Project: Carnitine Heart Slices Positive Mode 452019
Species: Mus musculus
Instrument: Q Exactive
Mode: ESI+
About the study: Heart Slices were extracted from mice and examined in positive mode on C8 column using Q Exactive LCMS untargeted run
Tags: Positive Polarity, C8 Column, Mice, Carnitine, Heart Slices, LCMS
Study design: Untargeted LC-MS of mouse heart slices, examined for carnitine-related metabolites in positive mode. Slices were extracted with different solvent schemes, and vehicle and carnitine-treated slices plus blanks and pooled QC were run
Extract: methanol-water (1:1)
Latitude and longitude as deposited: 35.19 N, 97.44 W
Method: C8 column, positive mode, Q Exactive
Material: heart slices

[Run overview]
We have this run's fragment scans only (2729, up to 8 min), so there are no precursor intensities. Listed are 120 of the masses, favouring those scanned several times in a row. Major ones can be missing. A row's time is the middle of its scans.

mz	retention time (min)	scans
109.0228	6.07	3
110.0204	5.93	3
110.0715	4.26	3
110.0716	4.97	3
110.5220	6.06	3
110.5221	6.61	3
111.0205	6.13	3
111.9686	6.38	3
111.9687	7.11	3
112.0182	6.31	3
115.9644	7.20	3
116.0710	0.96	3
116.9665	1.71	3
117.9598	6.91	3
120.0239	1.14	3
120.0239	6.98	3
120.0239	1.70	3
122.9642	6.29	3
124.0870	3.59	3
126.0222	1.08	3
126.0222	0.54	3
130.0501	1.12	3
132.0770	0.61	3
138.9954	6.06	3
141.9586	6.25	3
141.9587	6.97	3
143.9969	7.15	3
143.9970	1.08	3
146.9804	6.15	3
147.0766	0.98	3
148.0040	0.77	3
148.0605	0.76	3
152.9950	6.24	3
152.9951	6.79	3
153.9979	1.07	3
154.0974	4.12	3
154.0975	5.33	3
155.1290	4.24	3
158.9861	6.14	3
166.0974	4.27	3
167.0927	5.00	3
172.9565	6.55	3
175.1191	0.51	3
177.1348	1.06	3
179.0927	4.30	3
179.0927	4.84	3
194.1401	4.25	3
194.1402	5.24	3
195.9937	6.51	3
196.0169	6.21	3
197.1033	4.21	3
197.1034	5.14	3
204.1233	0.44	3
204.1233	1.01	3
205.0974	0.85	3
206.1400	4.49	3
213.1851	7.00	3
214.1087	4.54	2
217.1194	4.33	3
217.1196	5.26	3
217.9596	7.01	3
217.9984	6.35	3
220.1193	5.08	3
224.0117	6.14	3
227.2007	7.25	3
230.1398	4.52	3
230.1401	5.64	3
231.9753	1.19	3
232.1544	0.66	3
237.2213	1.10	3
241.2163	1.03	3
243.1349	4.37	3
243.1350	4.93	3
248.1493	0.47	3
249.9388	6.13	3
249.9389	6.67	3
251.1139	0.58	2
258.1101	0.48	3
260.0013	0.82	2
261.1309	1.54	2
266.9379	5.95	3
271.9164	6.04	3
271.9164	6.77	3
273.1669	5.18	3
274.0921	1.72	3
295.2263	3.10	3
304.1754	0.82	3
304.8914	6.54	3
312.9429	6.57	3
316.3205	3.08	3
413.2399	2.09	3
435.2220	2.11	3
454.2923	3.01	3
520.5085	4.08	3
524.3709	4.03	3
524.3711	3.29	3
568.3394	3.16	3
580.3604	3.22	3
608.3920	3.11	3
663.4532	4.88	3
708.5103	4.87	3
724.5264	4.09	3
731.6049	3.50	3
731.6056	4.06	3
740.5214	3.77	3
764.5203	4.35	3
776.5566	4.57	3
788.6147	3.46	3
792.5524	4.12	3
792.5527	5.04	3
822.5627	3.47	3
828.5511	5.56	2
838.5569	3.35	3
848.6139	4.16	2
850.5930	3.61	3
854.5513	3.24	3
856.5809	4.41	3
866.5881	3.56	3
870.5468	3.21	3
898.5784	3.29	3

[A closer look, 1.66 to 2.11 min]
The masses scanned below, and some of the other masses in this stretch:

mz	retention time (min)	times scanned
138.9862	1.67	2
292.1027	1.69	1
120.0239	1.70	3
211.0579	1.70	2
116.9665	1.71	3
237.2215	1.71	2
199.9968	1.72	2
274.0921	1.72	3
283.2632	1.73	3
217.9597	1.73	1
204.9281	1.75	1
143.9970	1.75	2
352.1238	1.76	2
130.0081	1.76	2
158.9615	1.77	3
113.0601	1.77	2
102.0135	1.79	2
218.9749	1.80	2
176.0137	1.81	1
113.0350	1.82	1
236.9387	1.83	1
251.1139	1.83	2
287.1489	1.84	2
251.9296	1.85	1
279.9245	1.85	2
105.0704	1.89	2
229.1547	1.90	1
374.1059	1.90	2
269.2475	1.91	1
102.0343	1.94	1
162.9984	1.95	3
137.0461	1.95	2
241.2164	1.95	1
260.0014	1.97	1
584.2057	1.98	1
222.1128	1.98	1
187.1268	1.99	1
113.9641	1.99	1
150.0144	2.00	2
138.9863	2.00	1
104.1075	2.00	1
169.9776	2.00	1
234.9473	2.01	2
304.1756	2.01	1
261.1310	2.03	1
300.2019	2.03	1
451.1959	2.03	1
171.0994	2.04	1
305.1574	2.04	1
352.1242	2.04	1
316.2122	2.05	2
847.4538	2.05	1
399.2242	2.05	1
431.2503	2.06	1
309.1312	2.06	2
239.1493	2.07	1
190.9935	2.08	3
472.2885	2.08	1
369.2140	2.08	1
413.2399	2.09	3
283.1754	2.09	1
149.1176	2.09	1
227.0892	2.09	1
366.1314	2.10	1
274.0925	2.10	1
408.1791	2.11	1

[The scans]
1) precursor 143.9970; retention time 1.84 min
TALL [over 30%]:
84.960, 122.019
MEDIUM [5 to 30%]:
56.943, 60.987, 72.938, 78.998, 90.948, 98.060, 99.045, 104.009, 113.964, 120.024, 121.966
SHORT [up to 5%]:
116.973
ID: Reads as inorganic or metal-containing ion. A better scan would help confirm this.

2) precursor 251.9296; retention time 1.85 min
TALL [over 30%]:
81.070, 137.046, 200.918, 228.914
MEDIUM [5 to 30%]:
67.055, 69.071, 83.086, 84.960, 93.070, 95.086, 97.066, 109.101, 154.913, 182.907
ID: No confident match or formula.

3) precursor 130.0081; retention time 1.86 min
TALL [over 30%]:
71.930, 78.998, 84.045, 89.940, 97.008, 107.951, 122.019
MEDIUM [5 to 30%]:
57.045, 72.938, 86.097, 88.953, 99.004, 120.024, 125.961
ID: Unknown.

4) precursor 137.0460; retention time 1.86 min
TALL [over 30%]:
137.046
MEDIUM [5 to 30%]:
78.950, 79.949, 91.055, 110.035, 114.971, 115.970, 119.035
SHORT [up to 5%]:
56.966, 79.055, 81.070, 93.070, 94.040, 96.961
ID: Best ion formula, uncertain: C5H5N4O+.

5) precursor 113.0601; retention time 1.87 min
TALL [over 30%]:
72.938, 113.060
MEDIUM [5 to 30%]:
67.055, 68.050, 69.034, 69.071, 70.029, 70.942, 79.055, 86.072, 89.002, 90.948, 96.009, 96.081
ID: Composition C6H9O2+; not identified further. May be an in-source fragment. Much of the strong signal is not assigned to this ion.

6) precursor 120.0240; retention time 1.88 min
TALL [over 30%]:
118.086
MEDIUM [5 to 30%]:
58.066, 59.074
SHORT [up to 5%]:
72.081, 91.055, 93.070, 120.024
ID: Unknown.

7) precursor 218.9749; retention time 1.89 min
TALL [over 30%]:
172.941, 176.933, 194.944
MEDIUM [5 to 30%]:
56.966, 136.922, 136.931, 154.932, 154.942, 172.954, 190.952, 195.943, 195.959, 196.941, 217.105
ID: Reads as inorganic or metal-containing ion.

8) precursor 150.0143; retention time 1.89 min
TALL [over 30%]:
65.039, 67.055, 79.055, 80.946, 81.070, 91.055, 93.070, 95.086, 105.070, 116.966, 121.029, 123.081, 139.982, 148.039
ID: Unknown.

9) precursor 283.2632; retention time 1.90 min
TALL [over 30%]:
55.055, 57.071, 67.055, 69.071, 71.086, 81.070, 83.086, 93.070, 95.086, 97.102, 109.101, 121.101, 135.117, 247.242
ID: Ion C18H35O2+, likely [M+H]+ of C18H34O2; structure open. Likely class: Fatty Acyls.
Assigned peaks: 247.242 = C18H31+; 135.117 = C10H15+; 121.101 = C9H13+; 109.101 = C8H13+; 97.102 = C7H13+; 95.086 = C7H11+; 93.070 = C7H9+; 83.086 = C6H11+; 81.070 = C6H9+; 71.086 = C5H11+; 69.071 = C5H9+; 67.055 = C5H7+; 57.071 = C4H9+; 55.055 = C4H7+

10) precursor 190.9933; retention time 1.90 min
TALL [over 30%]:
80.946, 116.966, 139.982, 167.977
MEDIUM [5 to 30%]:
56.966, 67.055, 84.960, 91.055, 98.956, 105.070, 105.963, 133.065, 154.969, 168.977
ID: Reads as inorganic or metal-containing ion.

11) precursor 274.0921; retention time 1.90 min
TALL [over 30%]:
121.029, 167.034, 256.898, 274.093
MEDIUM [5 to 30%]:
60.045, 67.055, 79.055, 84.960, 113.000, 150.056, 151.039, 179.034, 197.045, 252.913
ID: [M+H-H2O]+ of C11H17NO8; a weak lead is 5-N-Acetyl-2-deoxy-2,3-didehydro-neuraminic acid, CC(=O)NC1C(O)C=C(C(=O)O)OC1C(O)C(O)CO or something close to it.
Assigned peaks: 274.093 = C11H16NO7+ precursor; 197.045 = C9H9O5+; 179.034 = C9H7O4+; 167.034 = C8H7O4+; 151.039 = C8H7O3+; 150.056 = C8H8NO2+; 121.029 = C7H5O2+; 79.055 = C6H7+; 67.055 = C5H7+; 60.045 = C2H6NO+
Ranked candidates: 5-N-Acetyl-2-deoxy-2,3-didehydro-neuraminic acid, CC(=O)NC1C(O)C=C(C(=O)O)OC1C(O)C(O)CO as [M+H-H2O]+, p=0.41; N-acetylneuraminate, CC(=O)NC1C(O)CC(O)(C(=O)O)OC1C(O)C(O)CO as [M+H-2H2O]+, p=0.24; CC(=O)NC1C2CC(O)(OC1C(O)C(O)CO)C(=O)O2 as [M+H-H2O]+, p=0.07; something else, p=0.28

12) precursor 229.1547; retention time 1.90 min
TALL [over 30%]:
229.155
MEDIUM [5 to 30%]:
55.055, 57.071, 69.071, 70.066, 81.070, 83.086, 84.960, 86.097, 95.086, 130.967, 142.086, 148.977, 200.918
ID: Best ion formula, uncertain: C11H21N2O3+. A better scan would help confirm this.
Assigned peaks: 229.155 = C11H21N2O3+ precursor; 142.086 = C7H12NO2+; 95.086 = C7H11+; 86.097 = C5H12N+; 83.086 = C6H11+; 81.070 = C6H9+; 70.066 = C4H8N+; 69.071 = C5H9+; 57.071 = C4H9+; 55.055 = C4H7+

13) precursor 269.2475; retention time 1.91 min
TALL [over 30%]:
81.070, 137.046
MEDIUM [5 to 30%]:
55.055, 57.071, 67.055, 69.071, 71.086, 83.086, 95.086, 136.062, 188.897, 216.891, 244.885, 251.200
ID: Composition C17H33O2+; not identified further.
Assigned peaks: 95.086 = C7H11+; 83.086 = C6H11+; 81.070 = C6H9+; 71.086 = C5H11+; 69.071 = C5H9+; 67.055 = C5H7+; 57.071 = C4H9+; 55.055 = C4H7+

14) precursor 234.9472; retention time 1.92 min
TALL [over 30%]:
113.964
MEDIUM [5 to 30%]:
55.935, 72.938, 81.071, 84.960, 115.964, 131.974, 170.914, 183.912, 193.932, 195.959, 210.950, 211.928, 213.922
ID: Reads as inorganic or metal-containing ion.

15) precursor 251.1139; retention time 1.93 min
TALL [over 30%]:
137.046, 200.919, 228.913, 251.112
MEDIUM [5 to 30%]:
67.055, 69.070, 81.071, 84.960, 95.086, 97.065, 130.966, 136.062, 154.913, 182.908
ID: Best ion formula, uncertain: C11H15N4O3+. A better scan would help confirm this.
Assigned peaks: 251.112 = C11H15N4O3+ precursor; 137.046 = C5H5N4O+; 97.065 = C6H9O+; 95.086 = C7H11+; 81.071 = C6H9+; 69.070 = C5H9+; 67.055 = C5H7+

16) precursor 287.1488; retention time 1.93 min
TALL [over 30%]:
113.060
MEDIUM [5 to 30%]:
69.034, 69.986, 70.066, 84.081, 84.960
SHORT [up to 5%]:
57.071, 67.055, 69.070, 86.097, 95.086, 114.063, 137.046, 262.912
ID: Low-mass fragments fit 113.060 C6H9O2+, 84.081 C5H10N+, 70.066 C4H8N+, 69.034 C4H5O+. Often a marker: 70.066 (proline immonium); isomers are possible.

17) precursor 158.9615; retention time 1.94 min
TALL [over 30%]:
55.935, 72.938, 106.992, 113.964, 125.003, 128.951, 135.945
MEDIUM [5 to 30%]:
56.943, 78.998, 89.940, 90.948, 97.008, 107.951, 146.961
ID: Reads as salt cluster ion.

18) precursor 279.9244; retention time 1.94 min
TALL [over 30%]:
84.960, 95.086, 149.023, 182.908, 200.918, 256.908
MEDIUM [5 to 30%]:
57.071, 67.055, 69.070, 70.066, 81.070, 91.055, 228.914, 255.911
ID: Low-mass fragments fit 70.066 C4H8N+, 69.070 C5H9+, 67.055 C5H7+, 57.071 C4H9+. Often a marker: 70.066 (proline immonium); isomers are possible.

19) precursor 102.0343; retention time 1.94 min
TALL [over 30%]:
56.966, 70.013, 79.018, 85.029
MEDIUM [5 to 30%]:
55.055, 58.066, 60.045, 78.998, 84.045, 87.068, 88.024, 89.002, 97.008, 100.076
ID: Unassigned.

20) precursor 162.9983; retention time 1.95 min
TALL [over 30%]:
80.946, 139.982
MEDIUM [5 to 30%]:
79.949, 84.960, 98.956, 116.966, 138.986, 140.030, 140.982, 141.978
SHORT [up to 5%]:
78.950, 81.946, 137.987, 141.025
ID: Reads as inorganic or metal-containing ion.

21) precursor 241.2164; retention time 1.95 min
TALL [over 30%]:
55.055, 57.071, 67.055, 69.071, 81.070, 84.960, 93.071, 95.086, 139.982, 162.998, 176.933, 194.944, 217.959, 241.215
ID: Low-mass fragments fit 95.086 C7H11+, 81.070 C6H9+, 69.071 C5H9+, 67.055 C5H7+, 57.071 C4H9+, 55.055 C4H7+.

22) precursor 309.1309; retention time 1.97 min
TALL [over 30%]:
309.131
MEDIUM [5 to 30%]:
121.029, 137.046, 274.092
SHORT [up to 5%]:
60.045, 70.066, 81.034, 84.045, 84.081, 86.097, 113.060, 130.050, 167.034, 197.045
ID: Low-mass fragments fit 130.050 C5H8NO3+, 113.060 C6H9O2+, 86.097 C5H12N+, 84.081 C5H10N+, 84.045 C4H6NO+, 81.034 C5H5O+, 70.066 C4H8N+, 60.045 C2H6NO+. Often a marker: 86.097 (leucine or isoleucine immonium), 84.081 (lysine or pipecolate immonium), 84.045 (glutamate or glutamine fragment); isomers are possible.

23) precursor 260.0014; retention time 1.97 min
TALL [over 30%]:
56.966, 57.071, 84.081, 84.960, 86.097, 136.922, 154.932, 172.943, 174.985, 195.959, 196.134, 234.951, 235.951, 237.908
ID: Low-mass fragments fit 57.071 C4H9+.

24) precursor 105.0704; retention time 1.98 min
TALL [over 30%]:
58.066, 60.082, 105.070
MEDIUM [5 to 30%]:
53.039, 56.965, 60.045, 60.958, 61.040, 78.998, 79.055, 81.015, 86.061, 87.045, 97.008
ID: Composition C8H9+; not identified further. May be an in-source fragment.

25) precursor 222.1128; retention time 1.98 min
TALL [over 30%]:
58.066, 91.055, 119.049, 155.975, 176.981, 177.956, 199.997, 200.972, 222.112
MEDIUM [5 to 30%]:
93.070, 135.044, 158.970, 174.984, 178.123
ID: Best ion formula, uncertain: C12H16NO3+. A better scan would help confirm this. Much of the strong signal is not assigned to this ion.

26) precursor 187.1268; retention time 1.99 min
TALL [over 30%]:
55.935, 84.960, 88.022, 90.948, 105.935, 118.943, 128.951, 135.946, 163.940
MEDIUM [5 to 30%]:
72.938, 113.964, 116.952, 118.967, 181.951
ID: Best ion formula, uncertain: C9H19N2S+. The call may need more than this one scan. Much of the strong signal is not assigned to this ion.

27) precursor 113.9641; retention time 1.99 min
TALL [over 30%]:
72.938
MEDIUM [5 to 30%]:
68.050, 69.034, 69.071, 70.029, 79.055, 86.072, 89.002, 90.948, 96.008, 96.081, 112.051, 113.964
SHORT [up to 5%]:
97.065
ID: Likely iron adduct ion: FeC2H4NO+. A better scan would help confirm this.

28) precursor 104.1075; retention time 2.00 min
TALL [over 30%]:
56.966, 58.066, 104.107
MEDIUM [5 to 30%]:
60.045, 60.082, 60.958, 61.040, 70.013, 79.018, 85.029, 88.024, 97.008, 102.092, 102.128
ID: Best ion formula, uncertain: C5H14NO+.

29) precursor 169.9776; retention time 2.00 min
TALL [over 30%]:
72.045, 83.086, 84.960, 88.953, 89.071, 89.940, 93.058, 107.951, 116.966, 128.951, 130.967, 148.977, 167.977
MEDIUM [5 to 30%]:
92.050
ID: Reads as inorganic or metal-containing ion.

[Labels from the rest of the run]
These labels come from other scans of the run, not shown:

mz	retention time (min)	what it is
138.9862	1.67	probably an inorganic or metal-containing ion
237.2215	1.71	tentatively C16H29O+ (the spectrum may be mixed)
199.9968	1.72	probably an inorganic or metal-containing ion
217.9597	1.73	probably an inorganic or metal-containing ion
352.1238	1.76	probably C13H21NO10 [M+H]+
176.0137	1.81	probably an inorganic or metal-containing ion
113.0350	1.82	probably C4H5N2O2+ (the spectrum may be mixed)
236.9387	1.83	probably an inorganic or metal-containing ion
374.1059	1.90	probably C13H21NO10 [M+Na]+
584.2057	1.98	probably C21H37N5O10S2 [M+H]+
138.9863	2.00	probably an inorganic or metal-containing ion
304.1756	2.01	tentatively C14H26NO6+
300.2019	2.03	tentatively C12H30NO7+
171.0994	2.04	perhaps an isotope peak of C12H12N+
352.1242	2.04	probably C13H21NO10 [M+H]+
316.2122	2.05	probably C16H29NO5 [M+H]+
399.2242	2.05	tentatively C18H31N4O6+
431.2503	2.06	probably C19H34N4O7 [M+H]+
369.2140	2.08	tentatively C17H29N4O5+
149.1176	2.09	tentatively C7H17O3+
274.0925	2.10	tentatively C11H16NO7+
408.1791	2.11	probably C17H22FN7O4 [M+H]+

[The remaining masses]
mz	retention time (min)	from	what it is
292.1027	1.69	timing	probably [M+H]+ of the molecule that gives 274.0921 (C11H17NO8)
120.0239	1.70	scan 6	unlabelled
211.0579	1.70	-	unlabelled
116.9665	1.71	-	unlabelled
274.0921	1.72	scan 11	tentatively 5-N-Acetyl-2-deoxy-2,3-didehydro-neuraminic acid or an isomer, C11H17NO8 [M+H-H2O]+
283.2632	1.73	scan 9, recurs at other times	probably C18H34O2 [M+H]+ (perhaps background, or a peak's tail)
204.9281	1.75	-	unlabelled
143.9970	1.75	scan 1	probably an inorganic or metal-containing ion
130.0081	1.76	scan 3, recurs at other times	unlabelled (perhaps background, or a peak's tail)
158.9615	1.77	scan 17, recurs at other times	probably a salt cluster ion (perhaps background, or a peak's tail)
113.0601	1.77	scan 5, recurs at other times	probably C6H9O2+ (the spectrum may be mixed) (perhaps background, or a peak's tail)
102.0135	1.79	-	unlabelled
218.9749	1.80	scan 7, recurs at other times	probably an inorganic or metal-containing ion (perhaps background, or a peak's tail)
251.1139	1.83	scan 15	tentatively C11H15N4O3+
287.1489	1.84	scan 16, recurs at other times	unlabelled (perhaps background, or a peak's tail)
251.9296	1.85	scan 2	unlabelled
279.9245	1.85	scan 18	unlabelled
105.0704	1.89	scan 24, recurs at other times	probably C8H9+ (perhaps background, or a peak's tail)
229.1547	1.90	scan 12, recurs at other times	tentatively C11H21N2O3+ (perhaps background, or a peak's tail)
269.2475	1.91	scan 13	C17H33O2+
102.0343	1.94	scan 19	unlabelled
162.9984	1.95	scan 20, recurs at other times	probably an inorganic or metal-containing ion (perhaps background, or a peak's tail)
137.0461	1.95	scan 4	tentatively C5H5N4O+
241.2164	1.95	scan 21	unlabelled
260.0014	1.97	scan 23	unlabelled
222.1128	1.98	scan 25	tentatively C12H16NO3+ (the spectrum may be mixed)
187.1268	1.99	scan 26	tentatively C9H19N2S+ (the spectrum may be mixed)
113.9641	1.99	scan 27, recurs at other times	probably an iron adduct ion (perhaps background, or a peak's tail)
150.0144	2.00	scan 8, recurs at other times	unlabelled (perhaps background, or a peak's tail)
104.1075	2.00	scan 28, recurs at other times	tentatively C5H14NO+ (perhaps background, or a peak's tail)
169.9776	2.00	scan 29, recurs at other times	probably an inorganic or metal-containing ion (perhaps background, or a peak's tail)
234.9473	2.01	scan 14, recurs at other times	probably an inorganic or metal-containing ion (perhaps background, or a peak's tail)
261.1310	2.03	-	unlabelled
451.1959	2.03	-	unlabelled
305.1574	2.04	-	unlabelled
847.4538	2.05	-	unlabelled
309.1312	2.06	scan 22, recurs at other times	unlabelled (perhaps background, or a peak's tail)
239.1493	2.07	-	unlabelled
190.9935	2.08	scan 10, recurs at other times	probably an inorganic or metal-containing ion (perhaps background, or a peak's tail)
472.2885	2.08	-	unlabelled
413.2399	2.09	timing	probably [M+H-H2O]+ of the molecule that gives 431.2503 (C19H34N4O7)
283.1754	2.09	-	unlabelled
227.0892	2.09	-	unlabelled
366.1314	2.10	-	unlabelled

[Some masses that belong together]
- At 1.72 min, 2 masses probably come from one molecule, tentatively 5-N-Acetyl-2-deoxy-2,3-didehydro-neuraminic acid or an isomer (C11H17NO8): 274.0921 [M+H-H2O]+ and 292.1027 [M+H]+.
- At 2.06 min, 2 masses probably come from one molecule, C19H34N4O7: 431.2503 [M+H]+ and 413.2399 [M+H-H2O]+.